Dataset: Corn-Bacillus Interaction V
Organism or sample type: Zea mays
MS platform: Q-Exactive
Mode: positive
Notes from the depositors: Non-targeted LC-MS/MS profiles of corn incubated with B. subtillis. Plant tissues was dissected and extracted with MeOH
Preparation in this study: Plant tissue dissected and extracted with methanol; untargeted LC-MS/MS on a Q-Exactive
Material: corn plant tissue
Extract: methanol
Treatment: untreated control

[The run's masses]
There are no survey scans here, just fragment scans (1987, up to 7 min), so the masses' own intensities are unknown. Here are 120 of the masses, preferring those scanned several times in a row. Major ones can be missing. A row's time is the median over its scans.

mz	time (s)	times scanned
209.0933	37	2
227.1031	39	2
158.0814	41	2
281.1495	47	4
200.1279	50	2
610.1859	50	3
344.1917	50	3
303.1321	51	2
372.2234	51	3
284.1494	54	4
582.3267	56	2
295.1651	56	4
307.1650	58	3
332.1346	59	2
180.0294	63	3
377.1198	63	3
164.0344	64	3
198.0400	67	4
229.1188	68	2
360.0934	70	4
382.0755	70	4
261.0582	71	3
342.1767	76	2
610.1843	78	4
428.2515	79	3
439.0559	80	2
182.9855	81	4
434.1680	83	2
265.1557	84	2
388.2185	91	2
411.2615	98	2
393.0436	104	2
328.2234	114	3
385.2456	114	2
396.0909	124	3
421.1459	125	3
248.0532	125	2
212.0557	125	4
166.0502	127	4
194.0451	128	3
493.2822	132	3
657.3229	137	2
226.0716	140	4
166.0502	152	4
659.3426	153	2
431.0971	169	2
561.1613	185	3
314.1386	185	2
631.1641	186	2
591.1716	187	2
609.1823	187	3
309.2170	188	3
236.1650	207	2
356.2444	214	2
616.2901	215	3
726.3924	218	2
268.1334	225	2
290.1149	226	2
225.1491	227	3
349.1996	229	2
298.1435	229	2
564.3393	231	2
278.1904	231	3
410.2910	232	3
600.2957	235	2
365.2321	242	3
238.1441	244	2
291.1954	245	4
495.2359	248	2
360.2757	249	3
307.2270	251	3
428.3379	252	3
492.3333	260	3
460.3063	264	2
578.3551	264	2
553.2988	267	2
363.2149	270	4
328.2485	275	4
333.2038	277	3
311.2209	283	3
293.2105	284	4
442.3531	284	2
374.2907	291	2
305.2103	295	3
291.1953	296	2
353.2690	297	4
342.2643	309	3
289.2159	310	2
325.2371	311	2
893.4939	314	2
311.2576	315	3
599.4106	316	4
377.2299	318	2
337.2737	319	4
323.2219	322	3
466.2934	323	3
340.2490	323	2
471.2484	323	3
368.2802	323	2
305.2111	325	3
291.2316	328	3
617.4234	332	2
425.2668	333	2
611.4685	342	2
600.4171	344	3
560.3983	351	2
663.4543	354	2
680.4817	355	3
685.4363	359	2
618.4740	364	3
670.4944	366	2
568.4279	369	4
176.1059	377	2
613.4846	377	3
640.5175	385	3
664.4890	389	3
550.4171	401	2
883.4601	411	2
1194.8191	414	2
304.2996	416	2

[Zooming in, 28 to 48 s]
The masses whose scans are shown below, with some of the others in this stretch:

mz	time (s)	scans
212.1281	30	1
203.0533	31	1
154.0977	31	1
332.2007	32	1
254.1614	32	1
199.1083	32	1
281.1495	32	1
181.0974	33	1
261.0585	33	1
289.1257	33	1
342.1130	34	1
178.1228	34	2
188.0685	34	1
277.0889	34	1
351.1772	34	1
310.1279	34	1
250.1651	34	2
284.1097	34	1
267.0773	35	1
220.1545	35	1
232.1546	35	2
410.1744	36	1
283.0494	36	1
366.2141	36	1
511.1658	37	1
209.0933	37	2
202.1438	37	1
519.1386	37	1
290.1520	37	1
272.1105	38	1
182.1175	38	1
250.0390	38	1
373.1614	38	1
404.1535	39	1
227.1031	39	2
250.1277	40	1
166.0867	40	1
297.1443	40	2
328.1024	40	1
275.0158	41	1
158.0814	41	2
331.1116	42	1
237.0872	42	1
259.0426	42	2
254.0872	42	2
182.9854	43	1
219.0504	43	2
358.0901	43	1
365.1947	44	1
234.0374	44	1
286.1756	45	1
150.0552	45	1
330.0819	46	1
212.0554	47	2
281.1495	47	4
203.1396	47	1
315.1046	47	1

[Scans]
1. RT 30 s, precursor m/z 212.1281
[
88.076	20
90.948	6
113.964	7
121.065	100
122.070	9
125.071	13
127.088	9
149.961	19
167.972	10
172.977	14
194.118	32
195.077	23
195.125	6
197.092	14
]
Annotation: Ion C11H18NO3+, likely [M+H]+ of C11H17NO3; structure open.
Fragment ions: 88.076 C4H10NO+; 121.065 C8H9O+ (C3H9NO2 lost); 194.118 C11H16NO2+ (H2O lost)
Possible structures for C11H17NO3 [M+H]+ (probability): CC(NCCc1ccc(O)cc1)C(O)O (0.22); OCC(O)CNCCc1ccc(O)cc1 (0.05); none of these (0.73)

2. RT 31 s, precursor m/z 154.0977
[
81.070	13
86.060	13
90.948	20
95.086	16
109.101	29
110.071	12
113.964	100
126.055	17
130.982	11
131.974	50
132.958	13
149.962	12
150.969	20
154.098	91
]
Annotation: Ion C7H12N3O+, likely [M+H]+ of C7H11N3O; structure open. Some main peaks are unassigned, so the spectrum may be mixed.

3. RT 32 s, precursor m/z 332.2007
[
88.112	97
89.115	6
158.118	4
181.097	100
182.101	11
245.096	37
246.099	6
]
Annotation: Ranked ion formulas (unconfirmed): C15H30N3O3S+ 0.67. Top candidate: [M+H]+ of C15H29N3O3S. Assuming C15H30N3O3S+: assigned product ions: 245.096 C10H17N2O3S+, 181.097 C9H13N2O2+, 158.118 C8H16NO2+, 88.112 C5H14N+. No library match.

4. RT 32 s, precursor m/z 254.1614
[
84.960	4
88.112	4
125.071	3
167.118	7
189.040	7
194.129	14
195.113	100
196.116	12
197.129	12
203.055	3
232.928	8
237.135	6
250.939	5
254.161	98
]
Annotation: Tentatively Verpacamide A, NC(N)=NCCCC1NC(=O)C2CCCN2C1=O or a related isomer (C11H19N5O2, [M+H]+). Likely class: Carboxylic acids and derivatives.
Fragment ions: 167.118 C9H15N2O+ (C2H5N3O lost); 194.129 C10H16N3O+ (CH4N2O lost); 195.113 C10H15N2O2+ (CH5N3 lost); 197.129 C10H17N2O2+ (CH3N3 lost); 237.135 C11H17N4O2+ (NH3 lost); 254.161 C11H20N5O2+ (precursor)

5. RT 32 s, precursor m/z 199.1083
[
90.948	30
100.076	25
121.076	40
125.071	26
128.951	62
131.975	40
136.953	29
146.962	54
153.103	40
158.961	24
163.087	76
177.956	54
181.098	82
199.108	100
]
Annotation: Ion C9H15N2O3+, likely [M+H]+ of C9H14N2O3; structure open.

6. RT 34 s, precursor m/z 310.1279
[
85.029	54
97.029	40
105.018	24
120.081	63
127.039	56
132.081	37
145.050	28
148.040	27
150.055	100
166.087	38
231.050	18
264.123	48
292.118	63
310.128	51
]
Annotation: Tentative composition C15H20NO6+.
Fragment ions: 85.029 C4H5O2+; 97.029 C5H5O2+; 105.018 C3H5O4+; 120.081 C8H10N+; 127.039 C6H7O3+; 132.081 C9H10N+; 145.050 C6H9O4+; 148.040 C8H6NO2+; 150.055 C8H8NO2+; 166.087 C9H12NO2+; 264.123 C14H18NO4+ (CH2O2 lost); 292.118 C15H18NO5+ (H2O lost); 310.128 C15H20NO6+ (precursor)

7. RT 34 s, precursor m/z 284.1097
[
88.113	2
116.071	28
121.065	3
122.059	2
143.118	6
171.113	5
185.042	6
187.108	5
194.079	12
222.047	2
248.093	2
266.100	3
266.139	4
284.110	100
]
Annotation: Ion C11H19NNaO6+, likely [M+Na]+ of C11H19NO6; structure open. This ion alone may not settle the call.
Fragment ions: 88.113 C5H14N+; 116.071 C5H10NO2+; 121.065 C8H9O+; 122.059 C7H8NO+; 185.042 C6H10NaO5+ (C5H9NO lost); 194.079 C8H13NNaO3+ (C3H6O3 lost); 266.100 C11H17NNaO5+ (H2O lost); 284.110 C11H19NNaO6+ (precursor)

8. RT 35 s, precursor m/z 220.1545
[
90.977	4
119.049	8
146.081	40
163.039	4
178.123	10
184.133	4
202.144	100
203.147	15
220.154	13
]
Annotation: Ion C10H22NO4+, likely [M+H]+ of C10H21NO4; structure open.
Fragment ions: 119.049 C8H7O+; 146.081 C6H12NO3+ (C4H10O lost); 202.144 C10H20NO3+ (H2O lost); 220.154 C10H22NO4+ (precursor)

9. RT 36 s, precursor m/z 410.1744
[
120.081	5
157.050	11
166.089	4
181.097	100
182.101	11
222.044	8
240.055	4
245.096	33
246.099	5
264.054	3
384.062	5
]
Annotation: Ion C19H28N3O5S+, likely [M+H]+ of C19H27N3O5S; structure open.
Fragment ions: 120.081 C8H10N+; 157.050 C7H9O4+; 181.097 C9H13N2O2+; 222.044 C7H12NO5S+
Possible structures for C19H27N3O5S [M+H]+ (probability): CS(=O)CCC(NC(=O)C1CCCN1)C(=O)NC(Cc1ccccc1)C(=O)O (in silico) (0.15); CS(=O)CCC(N)C(=O)N1CCCC1C(=O)NC(Cc1ccccc1)C(=O)O (in silico) (0.05); none of these (0.80)

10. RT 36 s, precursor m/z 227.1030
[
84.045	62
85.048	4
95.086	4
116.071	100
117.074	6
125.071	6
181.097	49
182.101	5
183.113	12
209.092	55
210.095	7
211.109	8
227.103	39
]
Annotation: Level 3: C10H14N2O4 | [M+H]+ | PyroGlu-Pro or isomer | C1(C(=O)N2CCCC2C(=O)O)CCC(=O)N1.
Fragment ions: 84.045 C4H6NO+; 116.071 C5H10NO2+; 181.097 C9H13N2O2+ (CH2O2 lost); 183.113 C9H15N2O2+ (CO2 lost); 209.092 C10H13N2O3+ (H2O lost); 227.103 C10H15N2O4+ (precursor)

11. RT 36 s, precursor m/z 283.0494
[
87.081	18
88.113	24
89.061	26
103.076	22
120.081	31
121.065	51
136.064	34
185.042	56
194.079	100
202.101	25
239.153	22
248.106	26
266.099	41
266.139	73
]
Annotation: Fragments with one fitting formula: 120.081 C8H10N+, 89.061 C4H9O2+, 87.081 C5H11O+. Commonly read as 120.081 (phenylalanine immonium), 89.061 (polyethylene glycol unit), though other structures fit. Formula: undetermined. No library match.

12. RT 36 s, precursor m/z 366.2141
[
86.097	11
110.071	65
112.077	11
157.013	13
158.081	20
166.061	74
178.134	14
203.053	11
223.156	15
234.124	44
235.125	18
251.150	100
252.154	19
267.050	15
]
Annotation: Ion C17H28N5O4+, likely [M+H]+ of C17H27N5O4; structure open.
Fragment ions: 86.097 C5H12N+; 110.071 C5H8N3+; 158.081 C7H12NO3+; 166.061 C7H8N3O2+; 178.134 C10H16N3+; 223.156 C11H19N4O+; 234.124 C12H16N3O2+; 251.150 C12H19N4O2+
Possible structures for C17H27N5O4 [M+H]+ (probability): CC(C)CC(N)C(=O)NC(Cc1cnc[nH]1)C(=O)N1CCCC1C(=O)O (0.47); CCC(C)C(N)C(=O)NC(Cc1cnc[nH]1)C(=O)N1CCCC1C(=O)O (0.11); none of these (0.42)

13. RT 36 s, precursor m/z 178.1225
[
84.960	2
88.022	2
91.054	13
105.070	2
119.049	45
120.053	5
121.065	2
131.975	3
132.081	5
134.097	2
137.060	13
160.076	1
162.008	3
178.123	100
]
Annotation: Composition C11H16NO+; not identified further.
Fragment ions: 91.054 C7H7+ (C4H9NO lost); 119.049 C8H7O+ (C3H9N lost); 121.065 C8H9O+ (C3H7N lost); 132.081 C9H10N+ (C2H6O lost); 178.123 C11H16NO+ (precursor)
Possible structures for C11H16NO [M]+ (probability): trimethyl(phenacyl)azanium, C[N+](C)(C)CC(=O)c1ccccc1 (0.15); (2-formylphenyl)methyl-trimethylazanium, C[N+](C)(C)Cc1ccccc1C=O (0.05); none of these (0.80)

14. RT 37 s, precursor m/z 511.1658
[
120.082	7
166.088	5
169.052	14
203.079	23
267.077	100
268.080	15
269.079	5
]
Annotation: Tentative composition C20H32N4NaO6S2+.
Fragment ions: 169.052 C4H10N4NaS+; 203.079 C9H12N2NaO2+

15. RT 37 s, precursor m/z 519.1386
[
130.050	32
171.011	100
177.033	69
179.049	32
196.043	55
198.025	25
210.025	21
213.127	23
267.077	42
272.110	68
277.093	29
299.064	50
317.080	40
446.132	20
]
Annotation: Ion C19H27N4O11S+, likely [M+H]+ of C19H26N4O11S; structure open. This scan alone may not settle the call.
Fragment ions: 130.050 C5H8NO3+; 171.011 C7H7O3S+; 196.043 C9H10NO2S+; 198.025 C4H8NO8+; 210.025 C5H8NO8+; 213.127 C15H17O+; 299.064 C10H11N4O7+; 317.080 C12H17N2O6S+

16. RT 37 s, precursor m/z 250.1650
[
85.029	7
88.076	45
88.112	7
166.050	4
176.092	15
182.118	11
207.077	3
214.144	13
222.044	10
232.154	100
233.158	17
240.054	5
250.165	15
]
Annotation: Ion C11H24NO5+, likely [M+H]+ of C11H23NO5; structure open.
Fragment ions: 85.029 C4H5O2+; 88.076 C4H10NO+; 88.112 C5H14N+; 176.092 C7H14NO4+ (C4H10O lost); 182.118 C10H16NO2+; 214.144 C11H20NO3+ (2 H2O lost); 232.154 C11H22NO4+ (H2O lost); 250.165 C11H24NO5+ (precursor)
Possible structures for C11H23NO5 [M+H]+ (probability): 3-[butyl(methyl)amino]-6-(hydroxymethyl)oxane-2,4,5-triol, CCCCN(C)C1C(O)OC(CO)C(O)C1O (0.15); none of these (0.85)

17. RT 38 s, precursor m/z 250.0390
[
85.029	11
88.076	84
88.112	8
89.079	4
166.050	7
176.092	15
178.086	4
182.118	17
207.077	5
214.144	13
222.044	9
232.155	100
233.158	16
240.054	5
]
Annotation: Reads as calcium adduct ion (CaC10H12NO4+). This scan alone may not settle the call.

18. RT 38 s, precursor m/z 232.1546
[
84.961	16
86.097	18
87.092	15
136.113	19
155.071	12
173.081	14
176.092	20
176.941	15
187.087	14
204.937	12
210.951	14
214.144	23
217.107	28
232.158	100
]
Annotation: Comes out with scan 16, and together they fit one molecule, C11H23NO5, as [M+H]+ there and [M+H-H2O]+ here. Without that clue: Neutral losses: H2O to 214.144, C4H8 to 176.092, C3H9N to 173.081, C6H10O4 to 86.097. Fragments with one fitting formula: 87.092 C4H11N2+, 86.097 C5H12N+. Commonly read as 86.097 (leucine or isoleucine immonium), though other structures fit. Formula: undetermined. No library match.

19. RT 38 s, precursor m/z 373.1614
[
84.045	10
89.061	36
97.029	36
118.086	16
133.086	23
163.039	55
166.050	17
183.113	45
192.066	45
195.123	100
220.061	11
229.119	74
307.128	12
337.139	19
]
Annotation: Tentative composition C16H25N2O8+. This scan alone may not settle the call.
Fragment ions: 84.045 C4H6NO+; 89.061 C4H9O2+; 97.029 C5H5O2+; 118.086 C5H12NO2+; 133.086 C6H13O3+; 163.039 C9H7O3+; 166.050 C8H8NO3+; 183.113 C9H15N2O2+; 192.066 C10H10NO3+; 195.123 C8H19O5+; 229.119 C10H17N2O4+; 307.128 C15H19N2O5+; 337.139 C16H21N2O6+ (2 H2O lost)

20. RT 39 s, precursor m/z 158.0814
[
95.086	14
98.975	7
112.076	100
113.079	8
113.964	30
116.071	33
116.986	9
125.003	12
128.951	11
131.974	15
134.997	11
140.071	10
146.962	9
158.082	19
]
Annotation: Composition C7H12NO3+; not identified further.
Fragment ions: 112.076 C6H10NO+ (CH2O2 lost); 116.071 C5H10NO2+ (C2H2O lost); 140.071 C7H10NO2+ (H2O lost); 158.082 C7H12NO3+ (precursor)
Possible structures for C7H11NO3 [M+H]+ (probability): Paramethadione, CCC1(C)OC(=O)N(C)C1=O (0.25); N-acetylproline, CC(=O)N1CCCC1C(=O)O (0.05); none of these (0.70)

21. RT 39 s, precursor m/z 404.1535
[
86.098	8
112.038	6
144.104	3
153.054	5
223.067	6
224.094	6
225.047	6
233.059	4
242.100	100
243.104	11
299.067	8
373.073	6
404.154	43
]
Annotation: Tentatively CC(C)(COC1OC(CO)C(O)C(O)C1O)C(O)C(=O)NCCC(=O)O or a related isomer (C15H27NO10, [M+Na]+). Likely class: Fatty Acyls. This ion alone may not settle the call.
Fragment ions: 86.098 C5H12N+; 153.054 C8H9O3+; 242.100 C9H17NNaO5+; 404.154 C15H27NNaO10+ (precursor)

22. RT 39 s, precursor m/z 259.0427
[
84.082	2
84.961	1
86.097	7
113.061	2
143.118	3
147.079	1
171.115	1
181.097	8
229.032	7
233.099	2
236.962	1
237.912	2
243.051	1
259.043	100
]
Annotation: Neutral losses: CH2O to 229.032. Formula: undetermined. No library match.

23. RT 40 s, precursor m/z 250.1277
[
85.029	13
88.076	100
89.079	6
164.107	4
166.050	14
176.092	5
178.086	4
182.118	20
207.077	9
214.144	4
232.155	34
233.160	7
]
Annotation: Neutral losses: C6H10O5 to 88.076. Fragments with one fitting formula: 88.076 C4H10NO+, 85.029 C4H5O2+. Formula: undetermined. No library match.

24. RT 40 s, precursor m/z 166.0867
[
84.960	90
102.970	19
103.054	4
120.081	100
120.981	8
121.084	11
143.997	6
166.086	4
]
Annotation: [M+H]+ of C9H11NO2, probably Phenylalanine, NC(Cc1ccccc1)C(=O)O. Some main peaks are unassigned, so the spectrum may be mixed.

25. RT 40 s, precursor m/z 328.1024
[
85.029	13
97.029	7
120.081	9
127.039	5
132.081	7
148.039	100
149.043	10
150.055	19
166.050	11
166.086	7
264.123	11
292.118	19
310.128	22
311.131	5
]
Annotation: Ion C14H18NO8+, likely [M+H]+ of C14H17NO8; structure open.
Fragment ions: 85.029 C4H5O2+; 97.029 C5H5O2+; 120.081 C8H10N+; 127.039 C6H7O3+; 132.081 C9H10N+; 148.039 C8H6NO2+; 150.055 C8H8NO2+; 166.050 C8H8NO3+; 166.086 C9H12NO2+

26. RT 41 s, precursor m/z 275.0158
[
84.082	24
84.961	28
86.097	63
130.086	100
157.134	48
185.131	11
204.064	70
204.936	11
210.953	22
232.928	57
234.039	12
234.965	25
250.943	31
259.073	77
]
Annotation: Formula: undetermined. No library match.

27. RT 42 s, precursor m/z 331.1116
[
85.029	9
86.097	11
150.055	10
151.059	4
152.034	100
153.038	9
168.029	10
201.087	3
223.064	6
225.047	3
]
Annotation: Tentative composition C13H19N2O8+.
Fragment ions: 85.029 C4H5O2+; 86.097 C5H12N+; 150.055 C8H8NO2+; 152.034 C7H6NO3+; 168.029 C7H6NO4+

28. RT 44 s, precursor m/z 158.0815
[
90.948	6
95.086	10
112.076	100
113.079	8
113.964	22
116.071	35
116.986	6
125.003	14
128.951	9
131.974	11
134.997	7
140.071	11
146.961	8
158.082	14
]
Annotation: Ion C7H12NO3+, likely [M+H]+ of C7H11NO3; structure open.
Fragment ions: 112.076 C6H10NO+ (CH2O2 lost); 116.071 C5H10NO2+ (C2H2O lost); 140.071 C7H10NO2+ (H2O lost); 158.082 C7H12NO3+ (precursor)
Possible structures for C7H11NO3 [M+H]+ (probability): N-acetylproline, CC(=O)N1CCCC1C(=O)O (0.47); none of these (0.53)

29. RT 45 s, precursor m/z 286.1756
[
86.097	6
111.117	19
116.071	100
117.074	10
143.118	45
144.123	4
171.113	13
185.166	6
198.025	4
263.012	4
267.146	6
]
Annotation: Ion C13H24N3O4+, likely [M+H]+ of C13H23N3O4; structure open.
Fragment ions: 86.097 C5H12N+; 111.117 C8H15+; 116.071 C5H10NO2+; 143.118 C7H15N2O+; 171.113 C8H15N2O2+; 185.166 C10H21N2O+
Possible structures for C13H23N3O4 [M+H]+ (probability): Gly-Leu-Pro, CC(C)CC(NC(=O)CN)C(=O)N1CCCC1C(=O)O (0.14); Ala-Val-Pro, CC(N)C(=O)NC(C(=O)N1CCCC1C(=O)O)C(C)C (0.09); Gly-Ile-Pro, CCC(C)C(NC(=O)CN)C(=O)N1CCCC1C(=O)O (0.06); CC(C)CC(N)C(=O)NCC(=O)N1CCCC1C(=O)O (0.06); Val-Ala-Pro, CC(NC(=O)C(N)C(C)C)C(=O)N1CCCC1C(=O)O (0.03); none of these (0.62)

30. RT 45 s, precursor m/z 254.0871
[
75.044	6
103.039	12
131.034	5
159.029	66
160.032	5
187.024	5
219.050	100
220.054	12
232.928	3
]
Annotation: Ion C8H16NO8+, likely [M+NH4]+ of C8H12O8; structure open.
Fragment ions: 75.044 C3H7O2+; 103.039 C4H7O3+; 131.034 C5H7O4+; 159.029 C6H7O5+; 187.024 C7H7O6+; 219.050 C8H11O7+ (H2O + NH3 lost)
Possible structures for C8H12O8 [M+NH4]+ (probability): COC(=O)C(O)C(O)(C(=O)OC)C(=O)OC (in silico) (0.13); COC(=O)C(O)C(O)(CC(=O)O)C(=O)OC (0.09); none of these (0.78)

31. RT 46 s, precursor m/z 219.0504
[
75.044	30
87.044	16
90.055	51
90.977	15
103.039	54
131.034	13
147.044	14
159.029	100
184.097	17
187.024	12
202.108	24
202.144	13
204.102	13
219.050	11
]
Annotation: Elutes with scan 30, and the two masses fit one molecule, C8H12O8, as [M+NH4]+ there and [M+H-H2O]+ here. That would make the ion C8H11O7+.
Fragment ions: 75.044 C3H7O2+; 87.044 C4H7O2+; 103.039 C4H7O3+; 131.034 C5H7O4+ (C3H4O3 lost); 159.029 C6H7O5+ (C2H4O2 lost); 187.024 C7H7O6+ (CH4O lost); 219.050 C8H11O7+ (precursor)

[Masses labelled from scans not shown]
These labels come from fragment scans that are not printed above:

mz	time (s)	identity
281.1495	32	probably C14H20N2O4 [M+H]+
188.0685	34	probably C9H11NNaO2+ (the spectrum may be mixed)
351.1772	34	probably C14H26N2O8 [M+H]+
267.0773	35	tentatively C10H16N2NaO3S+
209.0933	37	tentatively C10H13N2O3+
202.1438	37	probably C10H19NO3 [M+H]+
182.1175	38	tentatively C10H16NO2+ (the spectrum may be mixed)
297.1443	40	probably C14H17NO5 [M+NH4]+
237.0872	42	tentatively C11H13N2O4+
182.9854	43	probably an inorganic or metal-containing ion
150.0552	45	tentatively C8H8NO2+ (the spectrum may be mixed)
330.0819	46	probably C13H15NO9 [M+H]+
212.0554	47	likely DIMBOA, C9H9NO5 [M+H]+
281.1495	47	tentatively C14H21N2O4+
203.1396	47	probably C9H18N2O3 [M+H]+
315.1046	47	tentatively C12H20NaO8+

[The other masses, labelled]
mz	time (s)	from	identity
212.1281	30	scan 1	probably C11H17NO3 [M+H]+
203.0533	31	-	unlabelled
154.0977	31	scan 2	probably C7H11N3O [M+H]+ (the spectrum may be mixed)
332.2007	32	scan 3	unlabelled
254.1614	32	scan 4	tentatively Verpacamide A or an isomer, C11H19N5O2 [M+H]+
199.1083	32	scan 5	probably C9H14N2O3 [M+H]+
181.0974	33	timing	probably [M+H-H2O]+ of the molecule that gives 199.1083 (C9H14N2O3)
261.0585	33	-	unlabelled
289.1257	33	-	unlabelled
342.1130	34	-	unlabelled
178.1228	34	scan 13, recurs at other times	C11H16NO+ (perhaps background, or a peak's tail)
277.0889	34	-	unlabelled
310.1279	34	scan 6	tentatively C15H20NO6+
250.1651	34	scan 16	probably C11H23NO5 [M+H]+
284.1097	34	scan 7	probably C11H19NO6 [M+Na]+
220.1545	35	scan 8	probably C10H21NO4 [M+H]+
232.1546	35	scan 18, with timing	probably [M+H-H2O]+ of the molecule that gives 250.1651 (C11H23NO5)
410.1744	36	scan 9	probably C19H27N3O5S [M+H]+
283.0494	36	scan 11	unlabelled
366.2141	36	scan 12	probably C17H27N5O4 [M+H]+
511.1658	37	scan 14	tentatively C20H32N4NaO6S2+
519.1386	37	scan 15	probably C19H26N4O11S [M+H]+
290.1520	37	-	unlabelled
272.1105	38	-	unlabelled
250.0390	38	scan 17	probably a calcium adduct ion
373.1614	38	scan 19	tentatively C16H25N2O8+
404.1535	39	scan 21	tentatively CC(C)(COC1OC(CO)C(O)C(O)C1O)C(O)C(=O)NCCC(=O)O or an isomer, C15H27NO10 [M+Na]+
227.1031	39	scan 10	tentatively PyroGlu-Pro or an isomer, C10H14N2O4 [M+H]+
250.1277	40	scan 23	unlabelled
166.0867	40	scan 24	likely Phenylalanine, C9H11NO2 [M+H]+ (the spectrum may be mixed)
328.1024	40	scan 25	probably C14H17NO8 [M+H]+
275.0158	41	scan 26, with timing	probably [M+K]+ of the molecule that gives 254.0872 (C8H12O8)
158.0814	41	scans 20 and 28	probably C7H11NO3 [M+H]+
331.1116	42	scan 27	tentatively C13H19N2O8+
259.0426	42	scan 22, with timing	probably [M+Na]+ of the molecule that gives 254.0872 (C8H12O8)
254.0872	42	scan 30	probably C8H12O8 [M+NH4]+
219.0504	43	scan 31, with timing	probably [M+H-H2O]+ of the molecule that gives 254.0872 (C8H12O8)
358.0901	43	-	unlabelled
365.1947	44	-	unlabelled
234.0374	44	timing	probably [M+Na]+ of the molecule that gives 212.0554 (likely DIMBOA)
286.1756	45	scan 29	probably C13H23N3O4 [M+H]+

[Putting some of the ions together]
- At 32 s, 2 masses probably come from one molecule, C9H14N2O3: 199.1083 [M+H]+ and 181.0974 [M+H-H2O]+.
- At 34 s, 2 masses probably come from one molecule, C11H23NO5: 250.1651 [M+H]+ and 232.1546 [M+H-H2O]+.
- At 42 s, 4 masses probably come from one molecule, C8H12O8: 254.0872 [M+NH4]+, 259.0426 [M+Na]+, 275.0158 [M+K]+ and 219.0504 [M+H-H2O]+.
- At 47 s, 2 masses probably come from one molecule, likely DIMBOA (C9H9NO5): 212.0554 [M+H]+ and 234.0374 [M+Na]+.